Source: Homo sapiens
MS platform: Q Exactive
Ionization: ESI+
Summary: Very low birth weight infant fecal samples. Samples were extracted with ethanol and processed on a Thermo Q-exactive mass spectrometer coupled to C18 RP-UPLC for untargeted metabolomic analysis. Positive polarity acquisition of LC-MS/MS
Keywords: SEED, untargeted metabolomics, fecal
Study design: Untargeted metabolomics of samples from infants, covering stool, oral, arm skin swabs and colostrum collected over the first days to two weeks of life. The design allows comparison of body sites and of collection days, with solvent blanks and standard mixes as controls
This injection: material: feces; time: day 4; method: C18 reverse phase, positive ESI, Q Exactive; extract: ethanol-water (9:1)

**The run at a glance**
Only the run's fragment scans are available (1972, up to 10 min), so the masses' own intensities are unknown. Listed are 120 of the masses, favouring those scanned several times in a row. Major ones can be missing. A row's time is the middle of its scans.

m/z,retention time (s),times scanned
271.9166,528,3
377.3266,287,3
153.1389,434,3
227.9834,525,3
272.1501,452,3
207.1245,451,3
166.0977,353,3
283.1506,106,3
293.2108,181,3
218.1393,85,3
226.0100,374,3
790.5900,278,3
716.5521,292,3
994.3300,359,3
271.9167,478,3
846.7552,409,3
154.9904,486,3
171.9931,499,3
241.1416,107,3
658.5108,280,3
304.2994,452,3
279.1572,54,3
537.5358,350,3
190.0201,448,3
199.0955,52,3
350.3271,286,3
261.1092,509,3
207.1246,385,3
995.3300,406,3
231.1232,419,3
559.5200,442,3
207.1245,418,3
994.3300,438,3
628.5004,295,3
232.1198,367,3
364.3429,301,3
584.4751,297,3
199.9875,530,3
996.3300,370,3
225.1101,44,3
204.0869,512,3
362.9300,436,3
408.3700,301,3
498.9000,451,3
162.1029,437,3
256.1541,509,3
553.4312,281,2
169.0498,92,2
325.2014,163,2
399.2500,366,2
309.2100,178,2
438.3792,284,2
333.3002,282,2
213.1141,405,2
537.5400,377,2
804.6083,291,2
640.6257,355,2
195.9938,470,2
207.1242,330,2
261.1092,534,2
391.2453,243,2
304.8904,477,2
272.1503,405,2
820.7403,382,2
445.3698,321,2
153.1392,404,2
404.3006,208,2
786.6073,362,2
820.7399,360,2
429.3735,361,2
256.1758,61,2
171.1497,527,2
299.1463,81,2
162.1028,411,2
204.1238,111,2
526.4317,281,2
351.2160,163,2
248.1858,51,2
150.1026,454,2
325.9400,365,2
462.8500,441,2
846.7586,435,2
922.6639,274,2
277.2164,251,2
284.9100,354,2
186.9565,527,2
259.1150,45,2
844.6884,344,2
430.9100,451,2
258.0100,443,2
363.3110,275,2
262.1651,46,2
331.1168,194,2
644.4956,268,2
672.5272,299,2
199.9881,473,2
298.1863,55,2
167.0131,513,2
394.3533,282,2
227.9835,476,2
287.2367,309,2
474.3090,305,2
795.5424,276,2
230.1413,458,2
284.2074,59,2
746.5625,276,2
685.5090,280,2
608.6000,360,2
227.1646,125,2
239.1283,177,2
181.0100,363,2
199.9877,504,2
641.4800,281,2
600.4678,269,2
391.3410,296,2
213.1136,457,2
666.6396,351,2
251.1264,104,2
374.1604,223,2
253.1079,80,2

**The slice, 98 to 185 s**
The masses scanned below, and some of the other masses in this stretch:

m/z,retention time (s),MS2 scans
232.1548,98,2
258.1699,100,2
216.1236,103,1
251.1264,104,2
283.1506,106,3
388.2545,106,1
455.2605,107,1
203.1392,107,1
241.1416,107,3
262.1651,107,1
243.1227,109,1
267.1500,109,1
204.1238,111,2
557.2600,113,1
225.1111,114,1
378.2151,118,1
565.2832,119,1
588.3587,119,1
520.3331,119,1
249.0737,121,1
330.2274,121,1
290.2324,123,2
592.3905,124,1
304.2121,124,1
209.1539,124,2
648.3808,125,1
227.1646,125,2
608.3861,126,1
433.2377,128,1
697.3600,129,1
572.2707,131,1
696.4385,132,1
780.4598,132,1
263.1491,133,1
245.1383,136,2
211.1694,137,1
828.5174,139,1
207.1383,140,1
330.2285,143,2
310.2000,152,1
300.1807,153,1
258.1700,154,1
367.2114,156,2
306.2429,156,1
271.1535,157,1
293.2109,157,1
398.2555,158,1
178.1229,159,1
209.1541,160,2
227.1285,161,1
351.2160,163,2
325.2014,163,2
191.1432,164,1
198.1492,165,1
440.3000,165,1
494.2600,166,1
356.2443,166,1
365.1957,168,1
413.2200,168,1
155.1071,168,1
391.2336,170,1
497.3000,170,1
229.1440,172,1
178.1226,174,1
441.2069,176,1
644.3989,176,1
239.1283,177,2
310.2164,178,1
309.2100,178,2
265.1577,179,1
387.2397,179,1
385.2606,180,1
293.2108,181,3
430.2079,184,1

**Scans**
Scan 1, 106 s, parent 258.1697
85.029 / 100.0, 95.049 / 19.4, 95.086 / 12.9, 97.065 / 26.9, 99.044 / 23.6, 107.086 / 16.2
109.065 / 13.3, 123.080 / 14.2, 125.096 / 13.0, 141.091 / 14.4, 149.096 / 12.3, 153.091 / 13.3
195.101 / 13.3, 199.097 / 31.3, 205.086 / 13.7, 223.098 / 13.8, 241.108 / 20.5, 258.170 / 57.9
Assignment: Lipid: CAR 6:1 (C13H23NO4, [M+H]+).
Peaks:
85.029 C4H5O2+ (loss of C9H19NO2)
95.049 C6H7O+ (loss of C7H17NO3)
95.086 C7H11+ (loss of C6H13NO4)
97.065 C6H9O+ (loss of C7H15NO3)
99.044 C5H7O2+ (loss of C8H17NO2)
107.086 C8H11+ (loss of C5H13NO4)
109.065 C7H9O+ (loss of C6H15NO3)
123.080 C8H11O+ (loss of C5H13NO3)
125.096 C8H13O+ (loss of C5H11NO3)
141.091 C8H13O2+ (loss of C5H11NO2)
149.096 C10H13O+
153.091 C9H13O2+ (loss of C4H11NO2)
195.101 C11H15O3+
199.097 C10H15O4+ (loss of C3H9N)
258.170 C13H24NO4+ precursor

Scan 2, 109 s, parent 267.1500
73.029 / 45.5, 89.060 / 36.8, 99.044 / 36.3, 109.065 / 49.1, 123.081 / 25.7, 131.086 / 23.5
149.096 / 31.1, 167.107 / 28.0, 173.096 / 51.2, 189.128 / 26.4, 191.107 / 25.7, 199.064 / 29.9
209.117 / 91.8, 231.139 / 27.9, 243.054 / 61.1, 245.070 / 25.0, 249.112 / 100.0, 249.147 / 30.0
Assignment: Fragments with one fitting formula: 131.086 C10H11+. No confident formula. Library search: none.

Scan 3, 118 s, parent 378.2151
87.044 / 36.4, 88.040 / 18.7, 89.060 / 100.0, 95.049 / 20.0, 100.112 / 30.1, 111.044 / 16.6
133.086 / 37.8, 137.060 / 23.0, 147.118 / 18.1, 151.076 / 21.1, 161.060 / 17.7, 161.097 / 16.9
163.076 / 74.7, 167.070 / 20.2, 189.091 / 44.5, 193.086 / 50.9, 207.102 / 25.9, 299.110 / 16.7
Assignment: Fragments with one fitting formula: 147.118 C11H15+, 100.112 C6H14N+, 89.060 C4H9O2+, 88.040 C3H6NO2+, 87.044 C4H7O2+. No confident formula. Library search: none.

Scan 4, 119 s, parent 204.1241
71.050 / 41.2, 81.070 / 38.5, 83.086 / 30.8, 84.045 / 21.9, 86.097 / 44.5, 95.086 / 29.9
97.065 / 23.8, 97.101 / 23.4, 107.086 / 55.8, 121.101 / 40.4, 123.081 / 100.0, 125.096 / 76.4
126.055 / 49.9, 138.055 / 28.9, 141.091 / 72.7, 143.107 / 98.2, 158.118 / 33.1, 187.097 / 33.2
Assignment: Composition C9H18NO4+; not identified further. (p = 1.00).
Peaks:
71.050 C4H7O+ (loss of C5H11NO3)
81.070 C6H9+ (loss of C3H9NO4)
83.086 C6H11+ (loss of C3H7NO4)
95.086 C7H11+ (loss of C2H7NO4)
97.065 C6H9O+ (loss of C3H9NO3)
97.101 C7H13+ (loss of C2H5NO4)
107.086 C8H11+
123.081 C8H11O+
125.096 C8H13O+ (loss of CH5NO3)
141.091 C8H13O2+ (loss of CH5NO2)
143.107 C8H15O2+ (loss of CH3NO2)
158.118 C8H16NO2+ (loss of CH2O2)
187.097 C9H15O4+ (loss of NH3)

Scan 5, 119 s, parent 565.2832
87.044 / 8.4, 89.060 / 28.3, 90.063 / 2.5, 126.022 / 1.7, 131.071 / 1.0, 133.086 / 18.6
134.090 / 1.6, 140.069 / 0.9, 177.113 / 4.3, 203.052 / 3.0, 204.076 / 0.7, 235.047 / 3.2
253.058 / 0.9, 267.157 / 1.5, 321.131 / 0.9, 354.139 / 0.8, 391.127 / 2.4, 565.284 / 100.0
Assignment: Likely formula C24H46O13 ([M+Na]+, ion C24H46NaO13+). Another ion of the same compound would help confirm this. (p = 0.91).
Peaks:
87.044 C4H7O2+
89.060 C4H9O2+
133.086 C6H13O3+
177.113 C8H17O4+
203.052 C6H12NaO6+
235.047 C8H11O8+
267.157 C13H24NaO4+
565.284 C24H46NaO13+ precursor

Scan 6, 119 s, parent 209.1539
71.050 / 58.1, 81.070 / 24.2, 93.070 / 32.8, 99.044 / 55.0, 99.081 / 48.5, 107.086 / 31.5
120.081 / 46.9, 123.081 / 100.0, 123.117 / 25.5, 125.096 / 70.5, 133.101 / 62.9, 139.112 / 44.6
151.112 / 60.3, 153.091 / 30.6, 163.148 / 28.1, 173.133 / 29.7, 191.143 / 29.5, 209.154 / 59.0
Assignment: Level 4: C13H21O2+.
Peaks:
71.050 C4H7O+ (loss of C9H14O)
81.070 C6H9+ (loss of C7H12O2)
93.070 C7H9+ (loss of C6H12O2)
99.044 C5H7O2+ (loss of C8H14)
99.081 C6H11O+ (loss of C7H10O)
107.086 C8H11+ (loss of C5H10O2)
123.081 C8H11O+ (loss of C5H10O)
123.117 C9H15+ (loss of C4H6O2)
125.096 C8H13O+ (loss of C5H8O)
133.101 C10H13+ (loss of C3H8O2)
139.112 C9H15O+ (loss of C4H6O)
151.112 C10H15O+ (loss of C3H6O)
153.091 C9H13O2+ (loss of C4H8)
163.148 C12H19+ (loss of CH2O2)
173.133 C13H17+ (loss of 2 H2O)
191.143 C13H19O+ (loss of H2O)
209.154 C13H21O2+ precursor

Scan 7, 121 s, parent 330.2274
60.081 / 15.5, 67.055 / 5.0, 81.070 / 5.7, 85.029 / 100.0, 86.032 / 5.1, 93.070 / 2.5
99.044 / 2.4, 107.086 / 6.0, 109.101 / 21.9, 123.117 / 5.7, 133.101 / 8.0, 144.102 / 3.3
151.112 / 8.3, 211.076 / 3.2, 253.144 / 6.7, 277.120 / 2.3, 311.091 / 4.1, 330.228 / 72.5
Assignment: Lipid: CAR 10:1;O (C17H31NO5, [M+H]+).
Peaks:
60.081 C3H10N+
67.055 C5H7+
81.070 C6H9+
85.029 C4H5O2+
107.086 C8H11+
109.101 C8H13+
123.117 C9H15+
133.101 C10H13+
151.112 C10H15O+ (loss of C7H17NO4)
253.144 C14H21O4+
330.228 C17H32NO5+ precursor

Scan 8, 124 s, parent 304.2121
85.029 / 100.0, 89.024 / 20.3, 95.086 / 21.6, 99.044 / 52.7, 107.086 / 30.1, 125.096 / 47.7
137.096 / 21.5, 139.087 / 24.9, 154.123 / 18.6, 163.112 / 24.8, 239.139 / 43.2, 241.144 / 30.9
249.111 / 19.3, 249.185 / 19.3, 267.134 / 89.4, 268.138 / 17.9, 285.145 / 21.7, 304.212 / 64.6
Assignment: Level 3: CAR 8:0;O | C15H29NO5 | [M+H]+.
Peaks:
85.029 C4H5O2+
89.024 C3H5O3+
95.086 C7H11+
99.044 C5H7O2+
107.086 C8H11+
125.096 C8H13O+ (loss of C7H17NO4)
137.096 C9H13O+
154.123 C9H16NO+ (loss of C6H14O4)
163.112 C11H15O+
241.144 C13H21O4+
304.212 C15H30NO5+ precursor

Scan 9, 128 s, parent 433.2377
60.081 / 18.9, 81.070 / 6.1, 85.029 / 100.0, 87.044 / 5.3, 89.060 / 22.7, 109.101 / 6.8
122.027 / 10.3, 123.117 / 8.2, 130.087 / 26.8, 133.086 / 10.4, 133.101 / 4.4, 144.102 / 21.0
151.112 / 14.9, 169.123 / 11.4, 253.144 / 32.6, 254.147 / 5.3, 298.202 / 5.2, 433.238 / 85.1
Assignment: Likely formula C20H36N2O6S ([M+H]+, ion C20H37N2O6S+). (p = 0.91).
Peaks:
60.081 C3H10N+
81.070 C6H9+
85.029 C4H5O2+
87.044 C4H7O2+
89.060 C4H9O2+
109.101 C8H13+
122.027 C3H8NO2S+
123.117 C9H15+
130.087 C6H12NO2+
133.086 C6H13O3+
133.101 C10H13+
144.102 C7H14NO2+
151.112 C10H15O+
169.123 C10H17O2+
253.144 C14H21O4+ (loss of C6H16N2O2S)
298.202 C16H28NO4+ (loss of C4H9NO2S)
433.238 C20H37N2O6S+ precursor
Ranked candidates for C20H36N2O6S [M+H]+:
CCCCCC=CC(CC(=O)OC(CC(=O)[O-])C[N+](C)(C)C)SCC(N)C(=O)O (in silico) (14%)
CCCCCC=CC(CC(=O)OC(CCC(=O)[O-])[N+](C)(C)C)SCC(N)C(=O)O (in silico) (3%)
something else (83%)

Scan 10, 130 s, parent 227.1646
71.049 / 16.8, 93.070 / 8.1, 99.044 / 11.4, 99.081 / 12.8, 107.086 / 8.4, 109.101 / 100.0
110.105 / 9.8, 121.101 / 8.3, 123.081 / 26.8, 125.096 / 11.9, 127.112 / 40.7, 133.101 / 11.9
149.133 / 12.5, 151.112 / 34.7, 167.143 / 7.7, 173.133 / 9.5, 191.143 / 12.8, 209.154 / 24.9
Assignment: Composition C13H23O3+; not identified further. (p = 1.00).
Peaks:
71.049 C4H7O+ (loss of C9H16O2)
93.070 C7H9+ (loss of C6H14O3)
99.044 C5H7O2+ (loss of C8H16O)
99.081 C6H11O+ (loss of C7H12O2)
107.086 C8H11+ (loss of C5H12O3)
109.101 C8H13+ (loss of C5H10O3)
121.101 C9H13+ (loss of C4H10O3)
123.081 C8H11O+ (loss of C5H12O2)
125.096 C8H13O+ (loss of C5H10O2)
127.112 C8H15O+ (loss of C5H8O2)
133.101 C10H13+
149.133 C11H17+ (loss of C2H6O3)
151.112 C10H15O+ (loss of C3H8O2)
167.143 C11H19O+ (loss of C2H4O2)
173.133 C13H17+ (loss of 3 H2O)
191.143 C13H19O+ (loss of 2 H2O)
209.154 C13H21O2+ (loss of H2O)

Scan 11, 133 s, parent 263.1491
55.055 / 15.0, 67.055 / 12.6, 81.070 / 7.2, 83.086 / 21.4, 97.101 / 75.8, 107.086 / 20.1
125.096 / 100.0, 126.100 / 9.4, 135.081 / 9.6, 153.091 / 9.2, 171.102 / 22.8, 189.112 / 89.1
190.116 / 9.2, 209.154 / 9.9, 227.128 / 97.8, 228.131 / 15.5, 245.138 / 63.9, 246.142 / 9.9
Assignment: [M+H]+ of C12H22O6. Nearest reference: MG 9:1;O2; the fit is partial. Compound class: monoacylglycerol.
Peaks:
55.055 C4H7+
67.055 C5H7+ (loss of C7H16O6)
81.070 C6H9+ (loss of C6H14O6)
83.086 C6H11+ (loss of C6H12O6)
97.101 C7H13+ (loss of C5H10O6)
107.086 C8H11+
125.096 C8H13O+ (loss of C4H10O5)
135.081 C9H11O+
153.091 C9H13O2+
171.102 C9H15O3+ (loss of C3H8O3)
189.112 C9H17O4+ (loss of C3H6O2)
227.128 C12H19O4+ (loss of 2 H2O)
245.138 C12H21O5+ (loss of H2O)

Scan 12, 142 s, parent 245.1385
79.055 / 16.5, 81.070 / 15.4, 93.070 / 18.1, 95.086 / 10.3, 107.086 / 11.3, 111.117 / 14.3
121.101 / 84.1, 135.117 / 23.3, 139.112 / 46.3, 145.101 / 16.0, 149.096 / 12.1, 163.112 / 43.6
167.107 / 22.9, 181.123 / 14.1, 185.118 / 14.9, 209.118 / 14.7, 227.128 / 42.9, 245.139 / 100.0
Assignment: Elutes with scan 11, and together they fit one molecule, C12H22O6, as [M+H]+ there and [M+H-H2O]+ here. That would make the ion C12H21O5+.
Peaks:
79.055 C6H7+ (loss of C6H14O5)
81.070 C6H9+ (loss of C6H12O5)
93.070 C7H9+ (loss of C5H12O5)
95.086 C7H11+ (loss of C5H10O5)
107.086 C8H11+ (loss of C4H10O5)
111.117 C8H15+ (loss of C4H6O5)
121.101 C9H13+ (loss of C3H8O5)
135.117 C10H15+ (loss of C2H6O5)
139.112 C9H15O+ (loss of C3H6O4)
145.101 C11H13+
149.096 C10H13O+
163.112 C11H15O+
167.107 C10H15O2+ (loss of C2H6O3)
181.123 C11H17O2+ (loss of CH2O2 + H2O)
185.118 C10H17O3+ (loss of C2H4O2)
209.118 C12H17O3+ (loss of 2 H2O)
227.128 C12H19O4+ (loss of H2O)
245.139 C12H21O5+ precursor
Ranked candidates for C12H20O5 [M+H]+:
Pandangolide 1a, CC1CCCCCC(O)C(=O)C(O)CC(=O)O1 (9%)
6-[5-(carboxymethyl)oxolan-2-yl]hexanoic acid, O=C(O)CCCCCC1CCC(CC(=O)O)O1 (5%)
O=C(O)CCCCCCCC1OC(=O)CC1O (3%)
something else (83%)

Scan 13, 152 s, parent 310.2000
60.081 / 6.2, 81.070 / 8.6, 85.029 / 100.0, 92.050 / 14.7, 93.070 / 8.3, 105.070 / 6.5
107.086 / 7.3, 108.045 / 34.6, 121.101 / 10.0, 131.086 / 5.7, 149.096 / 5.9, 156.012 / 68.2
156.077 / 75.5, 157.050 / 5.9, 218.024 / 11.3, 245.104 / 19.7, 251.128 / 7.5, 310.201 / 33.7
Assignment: Level 3: CAR 10:3 | C17H27NO4 | [M+H]+.
Peaks:
60.081 C3H10N+
81.070 C6H9+
85.029 C4H5O2+
92.050 C6H6N+
93.070 C7H9+
105.070 C8H9+
107.086 C8H11+
108.045 C6H6NO+
121.101 C9H13+ (loss of C8H15NO4)
131.086 C10H11+ (loss of C7H17NO4)
149.096 C10H13O+ (loss of C7H15NO3)
157.050 C7H9O4+ (loss of C10H19N)
251.128 C14H19O4+ (loss of C3H9N)
310.201 C17H28NO4+ precursor

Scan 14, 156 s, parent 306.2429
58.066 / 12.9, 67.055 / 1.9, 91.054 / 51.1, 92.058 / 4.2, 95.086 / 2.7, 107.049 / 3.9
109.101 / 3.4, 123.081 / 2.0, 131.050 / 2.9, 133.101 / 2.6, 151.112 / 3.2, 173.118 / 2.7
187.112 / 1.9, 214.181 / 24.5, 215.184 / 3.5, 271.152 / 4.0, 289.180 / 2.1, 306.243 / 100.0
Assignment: Likely formula C19H32NO2 ([M]+, ion C19H32NO2+). (p = 0.92). Likely class: Benzene and substituted derivatives.
Peaks:
58.066 C3H8N+
91.054 C7H7+
95.086 C7H11+
107.049 C7H7O+ (loss of C12H25NO)
109.101 C8H13+ (loss of C11H19NO2)
131.050 C9H7O+
133.101 C10H13+ (loss of C9H19NO2)
151.112 C10H15O+ (loss of C9H17NO)
214.181 C12H24NO2+ (loss of C7H8)
306.243 C19H32NO2+ precursor
Ranked candidates for C19H32NO2 [M]+:
C[N+](C)(CCCCCCCCCC(=O)O)Cc1ccccc1 (in silico) (21%)
something else (79%)

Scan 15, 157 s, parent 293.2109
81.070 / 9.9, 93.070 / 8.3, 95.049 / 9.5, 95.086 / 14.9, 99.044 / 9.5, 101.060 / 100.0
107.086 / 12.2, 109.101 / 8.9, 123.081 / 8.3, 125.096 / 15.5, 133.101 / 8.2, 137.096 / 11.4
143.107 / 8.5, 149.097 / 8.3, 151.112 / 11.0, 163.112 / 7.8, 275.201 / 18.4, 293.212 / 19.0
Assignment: Composition C18H29O3+; not identified further. (p = 1.00).
Peaks:
81.070 C6H9+
93.070 C7H9+
95.049 C6H7O+ (loss of C12H22O2)
95.086 C7H11+ (loss of C11H18O3)
99.044 C5H7O2+ (loss of C13H22O)
101.060 C5H9O2+ (loss of C13H20O)
107.086 C8H11+ (loss of C10H18O3)
109.101 C8H13+ (loss of C10H16O3)
123.081 C8H11O+ (loss of C10H18O2)
125.096 C8H13O+ (loss of C10H16O2)
133.101 C10H13+ (loss of C8H16O3)
137.096 C9H13O+ (loss of C9H16O2)
143.107 C8H15O2+ (loss of C10H14O)
149.097 C10H13O+ (loss of C8H16O2)
151.112 C10H15O+ (loss of C8H14O2)
163.112 C11H15O+ (loss of C7H14O2)
275.201 C18H27O2+ (loss of H2O)
293.212 C18H29O3+ precursor

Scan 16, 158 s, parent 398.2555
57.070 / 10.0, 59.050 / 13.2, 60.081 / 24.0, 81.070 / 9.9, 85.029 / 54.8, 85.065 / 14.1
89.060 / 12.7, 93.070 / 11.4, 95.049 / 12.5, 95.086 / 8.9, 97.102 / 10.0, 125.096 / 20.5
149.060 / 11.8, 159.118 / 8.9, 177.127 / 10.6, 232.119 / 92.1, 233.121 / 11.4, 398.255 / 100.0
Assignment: [M+H]+ of CAR 14:3;O2, C21H35NO6 (rule-based lipid annotation).
Peaks:
57.070 C4H9+
59.050 C3H7O+
60.081 C3H10N+
81.070 C6H9+
85.029 C4H5O2+
85.065 C5H9O+
93.070 C7H9+
95.049 C6H7O+
95.086 C7H11+
97.102 C7H13+
125.096 C8H13O+
149.060 C9H9O2+
159.118 C12H15+
177.127 C12H17O+
232.119 C10H18NO5+ (loss of C11H18O)
398.255 C21H36NO6+ precursor

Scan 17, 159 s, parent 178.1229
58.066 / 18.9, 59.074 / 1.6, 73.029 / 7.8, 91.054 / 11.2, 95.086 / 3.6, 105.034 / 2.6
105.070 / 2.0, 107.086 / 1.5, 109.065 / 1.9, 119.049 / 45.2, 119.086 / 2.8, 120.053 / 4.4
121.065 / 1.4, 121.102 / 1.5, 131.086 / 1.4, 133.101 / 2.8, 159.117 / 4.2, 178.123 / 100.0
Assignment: Composition C11H16NO+; not identified further. (p = 1.00).
Peaks:
58.066 C3H8N+ (loss of C8H8O)
91.054 C7H7+ (loss of C4H9NO)
95.086 C7H11+ (loss of C4H5NO)
105.034 C7H5O+ (loss of C4H11N)
105.070 C8H9+ (loss of C3H7NO)
109.065 C7H9O+ (loss of C4H7N)
119.049 C8H7O+ (loss of C3H9N)
119.086 C9H11+ (loss of C2H5NO)
133.101 C10H13+ (loss of CH3NO)
178.123 C11H16NO+ precursor
Ranked candidates for C11H16NO [M]+:
(3-formylphenyl)methyl-trimethylazanium, C[N+](C)(C)Cc1cccc(C=O)c1 (34%)
(2-formylphenyl)methyl-trimethylazanium, C[N+](C)(C)Cc1ccccc1C=O (27%)
trimethyl(phenacyl)azanium, C[N+](C)(C)CC(=O)c1ccccc1 (16%)
(4-formylphenyl)methyl-trimethylazanium, C[N+](C)(C)Cc1ccc(C=O)cc1 (4%)
something else (19%)

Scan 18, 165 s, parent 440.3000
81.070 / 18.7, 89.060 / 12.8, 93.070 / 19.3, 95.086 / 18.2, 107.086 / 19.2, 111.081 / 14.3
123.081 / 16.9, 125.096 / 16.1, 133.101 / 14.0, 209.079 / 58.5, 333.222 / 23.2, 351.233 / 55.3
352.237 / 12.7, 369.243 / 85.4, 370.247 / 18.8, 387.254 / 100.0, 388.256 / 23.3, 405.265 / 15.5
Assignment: Composition C24H42NO6+; not identified further. (p = 0.94).
Peaks:
81.070 C6H9+
93.070 C7H9+
95.086 C7H11+
107.086 C8H11+
111.081 C7H11O+
123.081 C8H11O+
125.096 C8H13O+
133.101 C10H13+
351.233 C24H31O2+
369.243 C24H33O3+
387.254 C24H35O4+ (loss of 2 H2O + NH3)
405.265 C24H37O5+ (loss of H2O + NH3)

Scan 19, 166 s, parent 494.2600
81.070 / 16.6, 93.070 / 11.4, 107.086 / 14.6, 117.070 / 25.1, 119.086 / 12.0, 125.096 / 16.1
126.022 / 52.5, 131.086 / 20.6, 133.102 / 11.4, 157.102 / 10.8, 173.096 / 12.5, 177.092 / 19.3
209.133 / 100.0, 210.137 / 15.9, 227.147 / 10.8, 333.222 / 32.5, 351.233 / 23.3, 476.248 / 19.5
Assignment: Best ion formula, uncertain: C26H40NO6S+. (p = 0.53).
Peaks:
81.070 C6H9+
93.070 C7H9+
107.086 C8H11+
117.070 C9H9+
119.086 C9H11+
125.096 C8H13O+
126.022 C2H8NO3S+
131.086 C10H11+
133.102 C10H13+
157.102 C12H13+
173.096 C12H13O+
177.092 C11H13O2+
209.133 C16H17+
227.147 C13H23OS+
333.222 C24H29O+
351.233 C24H31O2+
476.248 C26H38NO5S+ (loss of H2O)

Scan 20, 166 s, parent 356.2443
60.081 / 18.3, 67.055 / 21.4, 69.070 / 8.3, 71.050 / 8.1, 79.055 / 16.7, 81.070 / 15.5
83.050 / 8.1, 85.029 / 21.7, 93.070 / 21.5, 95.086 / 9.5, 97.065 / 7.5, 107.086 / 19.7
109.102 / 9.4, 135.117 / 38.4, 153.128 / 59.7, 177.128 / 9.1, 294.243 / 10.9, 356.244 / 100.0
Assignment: Likely formula C19H33NO5 ([M+H]+, ion C19H34NO5+). (p = 0.92).
Peaks:
60.081 C3H10N+
67.055 C5H7+
69.070 C5H9+
71.050 C4H7O+
79.055 C6H7+
81.070 C6H9+
83.050 C5H7O+
85.029 C4H5O2+
93.070 C7H9+
95.086 C7H11+
97.065 C6H9O+
107.086 C8H11+
109.102 C8H13+
135.117 C10H15+
153.128 C10H17O+
177.128 C12H17O+ (loss of C7H17NO4)
294.243 C18H32NO2+ (loss of CH2O3)
356.244 C19H34NO5+ precursor

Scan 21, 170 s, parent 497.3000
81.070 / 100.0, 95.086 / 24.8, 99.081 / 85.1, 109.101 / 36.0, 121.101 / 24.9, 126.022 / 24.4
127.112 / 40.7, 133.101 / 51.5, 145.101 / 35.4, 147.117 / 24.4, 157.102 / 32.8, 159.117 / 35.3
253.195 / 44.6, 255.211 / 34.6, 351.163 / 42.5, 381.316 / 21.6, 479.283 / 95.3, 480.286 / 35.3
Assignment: Fragments with one fitting formula: 159.117 C12H15+, 157.102 C12H13+, 147.117 C11H15+, 145.101 C11H13+, 133.101 C10H13+, 121.101 C9H13+, 109.101 C8H13+, 99.081 C6H11O+, 95.086 C7H11+, 81.070 C6H9+. No confident formula. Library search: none.

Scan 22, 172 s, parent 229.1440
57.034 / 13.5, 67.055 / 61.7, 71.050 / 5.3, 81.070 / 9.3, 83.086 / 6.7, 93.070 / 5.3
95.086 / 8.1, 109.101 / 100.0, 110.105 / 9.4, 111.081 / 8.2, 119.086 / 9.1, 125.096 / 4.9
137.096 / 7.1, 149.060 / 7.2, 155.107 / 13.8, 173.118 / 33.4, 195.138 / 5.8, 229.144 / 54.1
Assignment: Composition C12H21O4+; not identified further. (p = 1.00).
Peaks:
57.034 C3H5O+ (loss of C9H16O3)
67.055 C5H7+ (loss of C7H14O4)
71.050 C4H7O+ (loss of C8H14O3)
81.070 C6H9+ (loss of C6H12O4)
83.086 C6H11+ (loss of C6H10O4)
93.070 C7H9+ (loss of C5H12O4)
95.086 C7H11+ (loss of C5H10O4)
109.101 C8H13+ (loss of C4H8O4)
111.081 C7H11O+ (loss of C5H10O3)
119.086 C9H11+
125.096 C8H13O+ (loss of C4H8O3)
137.096 C9H13O+ (loss of C3H8O3)
149.060 C9H9O2+
155.107 C9H15O2+ (loss of C3H6O2)
173.118 C9H17O3+ (loss of C3H4O)
229.144 C12H21O4+ precursor

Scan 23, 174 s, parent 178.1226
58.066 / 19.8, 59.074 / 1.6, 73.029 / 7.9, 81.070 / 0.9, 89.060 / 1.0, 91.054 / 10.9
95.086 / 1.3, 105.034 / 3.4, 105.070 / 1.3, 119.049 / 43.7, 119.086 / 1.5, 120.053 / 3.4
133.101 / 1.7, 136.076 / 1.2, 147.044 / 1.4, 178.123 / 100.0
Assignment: Composition C11H16NO+; not identified further. (p = 1.00).
Peaks:
58.066 C3H8N+ (loss of C8H8O)
91.054 C7H7+ (loss of C4H9NO)
105.034 C7H5O+ (loss of C4H11N)
119.049 C8H7O+ (loss of C3H9N)
178.123 C11H16NO+ precursor
Ranked candidates for C11H16NO [M]+:
(2-formylphenyl)methyl-trimethylazanium, C[N+](C)(C)Cc1ccccc1C=O (16%)
trimethyl(phenacyl)azanium, C[N+](C)(C)CC(=O)c1ccccc1 (9%)
(3-formylphenyl)methyl-trimethylazanium, C[N+](C)(C)Cc1cccc(C=O)c1 (6%)
something else (69%)

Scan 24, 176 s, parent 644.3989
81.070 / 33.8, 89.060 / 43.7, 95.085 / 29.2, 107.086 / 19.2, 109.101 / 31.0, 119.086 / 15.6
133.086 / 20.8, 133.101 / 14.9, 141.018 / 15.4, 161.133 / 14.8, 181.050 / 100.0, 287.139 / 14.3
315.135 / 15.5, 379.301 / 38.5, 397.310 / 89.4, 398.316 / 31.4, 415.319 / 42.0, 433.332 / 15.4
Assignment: Best ion formula, uncertain: C33H58NO11+. This scan alone may not settle the call. (p = 0.50).
Peaks:
81.070 C6H9+
89.060 C4H9O2+
95.085 C7H11+
107.086 C8H11+
109.101 C8H13+
119.086 C9H11+
133.086 C6H13O3+
133.101 C10H13+
141.018 C6H5O4+
161.133 C12H17+
181.050 C9H9O4+
433.332 C27H45O4+

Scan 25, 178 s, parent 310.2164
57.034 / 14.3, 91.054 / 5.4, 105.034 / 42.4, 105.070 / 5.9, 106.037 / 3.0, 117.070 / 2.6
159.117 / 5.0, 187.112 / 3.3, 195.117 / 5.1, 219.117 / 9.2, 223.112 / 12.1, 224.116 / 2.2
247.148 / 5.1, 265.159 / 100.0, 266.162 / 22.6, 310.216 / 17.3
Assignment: Composition C21H28NO+; not identified further. (p = 1.00). Likely class: Benzene and substituted derivatives.
Peaks:
57.034 C3H5O+
91.054 C7H7+
105.034 C7H5O+
105.070 C8H9+
159.117 C12H15+ (loss of C9H13NO)
195.117 C15H15+ (loss of C6H13NO)
223.112 C16H15O+ (loss of C5H13N)
247.148 C19H19+
265.159 C19H21O+ (loss of C2H7N)
310.216 C21H28NO+ precursor

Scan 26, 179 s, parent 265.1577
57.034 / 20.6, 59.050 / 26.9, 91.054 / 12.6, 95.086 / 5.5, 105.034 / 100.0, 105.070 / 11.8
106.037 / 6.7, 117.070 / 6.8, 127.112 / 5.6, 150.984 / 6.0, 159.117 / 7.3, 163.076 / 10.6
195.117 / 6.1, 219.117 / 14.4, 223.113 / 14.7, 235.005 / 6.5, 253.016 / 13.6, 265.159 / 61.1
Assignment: Composition C19H21O+; not identified further. (p = 0.99).
Peaks:
57.034 C3H5O+
59.050 C3H7O+
91.054 C7H7+ (loss of C12H14O)
95.086 C7H11+ (loss of C12H10O)
105.034 C7H5O+ (loss of C12H16)
105.070 C8H9+ (loss of C11H12O)
117.070 C9H9+ (loss of C10H12O)
127.112 C8H15O+ (loss of C11H6)
159.117 C12H15+ (loss of C7H6O)
195.117 C15H15+ (loss of C4H6O)
219.117 C17H15+ (loss of C2H6O)
223.113 C16H15O+ (loss of C3H6)
265.159 C19H21O+ precursor
Ranked candidates for C19H20O [M+H]+:
4,4-diphenylhept-6-en-3-one, C=CCC(C(=O)CC)(c1ccccc1)c1ccccc1 (35%)
2-ethyl-1,2-diphenylpent-4-en-1-one, C=CCC(CC)(C(=O)c1ccccc1)c1ccccc1 (6%)
CCC(=O)C(=C(CC)c1ccccc1)c1ccccc1 (in silico) (3%)
something else (56%)

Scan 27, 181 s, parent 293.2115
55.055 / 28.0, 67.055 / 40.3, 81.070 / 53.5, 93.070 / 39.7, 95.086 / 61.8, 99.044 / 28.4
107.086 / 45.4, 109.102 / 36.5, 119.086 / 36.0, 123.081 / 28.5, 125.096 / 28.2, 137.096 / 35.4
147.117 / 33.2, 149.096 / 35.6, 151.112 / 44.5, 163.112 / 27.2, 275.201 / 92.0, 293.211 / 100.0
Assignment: Composition C18H29O3+; not identified further. (p = 1.00). Likely class: Fatty Acyls.
Peaks:
55.055 C4H7+
67.055 C5H7+
81.070 C6H9+
93.070 C7H9+
95.086 C7H11+ (loss of C11H18O3)
99.044 C5H7O2+ (loss of C13H22O)
107.086 C8H11+ (loss of C10H18O3)
109.102 C8H13+ (loss of C10H16O3)
119.086 C9H11+ (loss of C9H18O3)
123.081 C8H11O+ (loss of C10H18O2)
125.096 C8H13O+ (loss of C10H16O2)
137.096 C9H13O+ (loss of C9H16O2)
147.117 C11H15+ (loss of C7H14O3)
149.096 C10H13O+ (loss of C8H16O2)
151.112 C10H15O+ (loss of C8H14O2)
163.112 C11H15O+ (loss of C7H14O2)
275.201 C18H27O2+ (loss of H2O)
293.211 C18H29O3+ precursor

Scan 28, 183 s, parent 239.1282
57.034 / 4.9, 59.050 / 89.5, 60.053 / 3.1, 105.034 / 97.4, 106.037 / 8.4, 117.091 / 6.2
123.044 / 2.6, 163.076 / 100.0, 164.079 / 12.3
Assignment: Likely formula C13H18O4 ([M+H]+, ion C13H19O4+). (p = 0.99). Likely class: Benzene and substituted derivatives.
Peaks:
57.034 C3H5O+ (loss of C10H14O3)
59.050 C3H7O+ (loss of C10H12O3)
105.034 C7H5O+ (loss of C6H14O3)
117.091 C6H13O2+ (loss of C7H6O2)
163.076 C10H11O2+ (loss of C3H8O2)
Ranked candidates for C13H18O4 [M+H]+:
1-(1-hydroxypropan-2-yloxy)propan-2-yl benzoate, CC(CO)OCC(C)OC(=O)c1ccccc1 (5%)
3-(3-hydroxypropoxy)propyl benzoate, O=C(OCCCOCCCO)c1ccccc1 (4%)
1-(2-hydroxypropoxy)propan-2-yl benzoate, CC(O)COCC(C)OC(=O)c1ccccc1 (3%)
something else (88%)

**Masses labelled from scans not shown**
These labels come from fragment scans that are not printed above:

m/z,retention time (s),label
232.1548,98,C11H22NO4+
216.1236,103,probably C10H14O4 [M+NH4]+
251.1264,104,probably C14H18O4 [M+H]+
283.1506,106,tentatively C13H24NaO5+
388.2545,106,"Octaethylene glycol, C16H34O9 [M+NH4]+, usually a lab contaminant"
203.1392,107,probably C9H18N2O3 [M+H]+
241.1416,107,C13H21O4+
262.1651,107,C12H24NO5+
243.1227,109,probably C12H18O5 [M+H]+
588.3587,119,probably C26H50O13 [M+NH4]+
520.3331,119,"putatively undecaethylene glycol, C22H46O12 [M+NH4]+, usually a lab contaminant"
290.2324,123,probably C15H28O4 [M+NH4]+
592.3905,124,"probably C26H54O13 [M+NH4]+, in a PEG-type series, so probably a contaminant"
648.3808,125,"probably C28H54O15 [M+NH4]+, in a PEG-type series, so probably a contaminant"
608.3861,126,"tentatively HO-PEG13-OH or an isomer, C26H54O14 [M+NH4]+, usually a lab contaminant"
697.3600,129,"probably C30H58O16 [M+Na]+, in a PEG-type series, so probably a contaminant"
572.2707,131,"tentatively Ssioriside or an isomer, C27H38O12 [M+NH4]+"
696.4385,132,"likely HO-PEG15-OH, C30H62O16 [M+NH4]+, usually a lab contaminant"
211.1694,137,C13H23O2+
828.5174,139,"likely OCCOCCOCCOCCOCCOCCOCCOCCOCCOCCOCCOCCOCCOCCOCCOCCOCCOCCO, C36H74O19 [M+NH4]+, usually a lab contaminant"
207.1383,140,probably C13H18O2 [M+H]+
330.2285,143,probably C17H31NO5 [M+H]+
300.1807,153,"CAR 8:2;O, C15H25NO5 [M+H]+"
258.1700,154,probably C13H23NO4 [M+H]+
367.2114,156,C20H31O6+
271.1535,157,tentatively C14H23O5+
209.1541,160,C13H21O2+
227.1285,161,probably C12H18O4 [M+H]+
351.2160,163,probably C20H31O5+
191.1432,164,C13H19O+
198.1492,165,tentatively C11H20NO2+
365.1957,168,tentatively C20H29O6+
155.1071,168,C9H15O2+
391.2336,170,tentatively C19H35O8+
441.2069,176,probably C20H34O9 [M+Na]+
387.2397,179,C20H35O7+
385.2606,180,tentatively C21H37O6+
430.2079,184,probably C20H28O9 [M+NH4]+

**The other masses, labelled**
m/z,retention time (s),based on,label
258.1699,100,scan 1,"CAR 6:1, C13H23NO4 [M+H]+"
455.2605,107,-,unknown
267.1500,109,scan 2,unknown
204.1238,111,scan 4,C9H18NO4+
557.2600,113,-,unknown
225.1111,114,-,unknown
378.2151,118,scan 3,unknown
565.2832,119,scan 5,"probably C24H46O13 [M+Na]+, in a PEG-type series, so probably a contaminant"
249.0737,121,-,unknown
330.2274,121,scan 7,"CAR 10:1;O, C17H31NO5 [M+H]+"
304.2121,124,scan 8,"CAR 8:0;O, C15H29NO5 [M+H]+"
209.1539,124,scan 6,C13H21O2+
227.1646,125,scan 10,C13H23O3+
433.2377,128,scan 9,probably C20H36N2O6S [M+H]+
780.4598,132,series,"likely an ethoxylated polymer, one of a series with steps of C2H4O"
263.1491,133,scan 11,"tentatively MG 9:1;O2 or an isomer, C12H22O6 [M+H]+"
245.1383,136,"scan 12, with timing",probably [M+H-H2O]+ of the molecule that gives 263.1491 (tentatively MG 9:1;O2 or an isomer)
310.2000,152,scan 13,"CAR 10:3, C17H27NO4 [M+H]+"
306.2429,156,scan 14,probably C19H32NO2 [M]+
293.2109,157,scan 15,C18H29O3+
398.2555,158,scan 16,"CAR 14:3;O2, C21H35NO6 [M+H]+"
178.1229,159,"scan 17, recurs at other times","C11H16NO+ (perhaps background, or a peak's tail)"
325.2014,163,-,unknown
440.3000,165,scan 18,C24H42NO6+
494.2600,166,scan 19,tentatively C26H40NO6S+
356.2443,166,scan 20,probably C19H33NO5 [M+H]+
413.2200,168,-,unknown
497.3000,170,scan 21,unknown
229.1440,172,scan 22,C12H21O4+
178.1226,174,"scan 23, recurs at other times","C11H16NO+ (perhaps background, or a peak's tail)"
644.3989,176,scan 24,tentatively C33H58NO11+
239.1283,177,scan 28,probably C13H18O4 [M+H]+
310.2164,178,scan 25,C21H28NO+
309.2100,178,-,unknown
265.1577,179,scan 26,C19H21O+
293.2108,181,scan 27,C18H29O3+

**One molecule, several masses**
- At 133 s, 2 masses probably come from one molecule, tentatively MG 9:1;O2 or an isomer (C12H22O6): 263.1491 [M+H]+ and 245.1383 [M+H-H2O]+.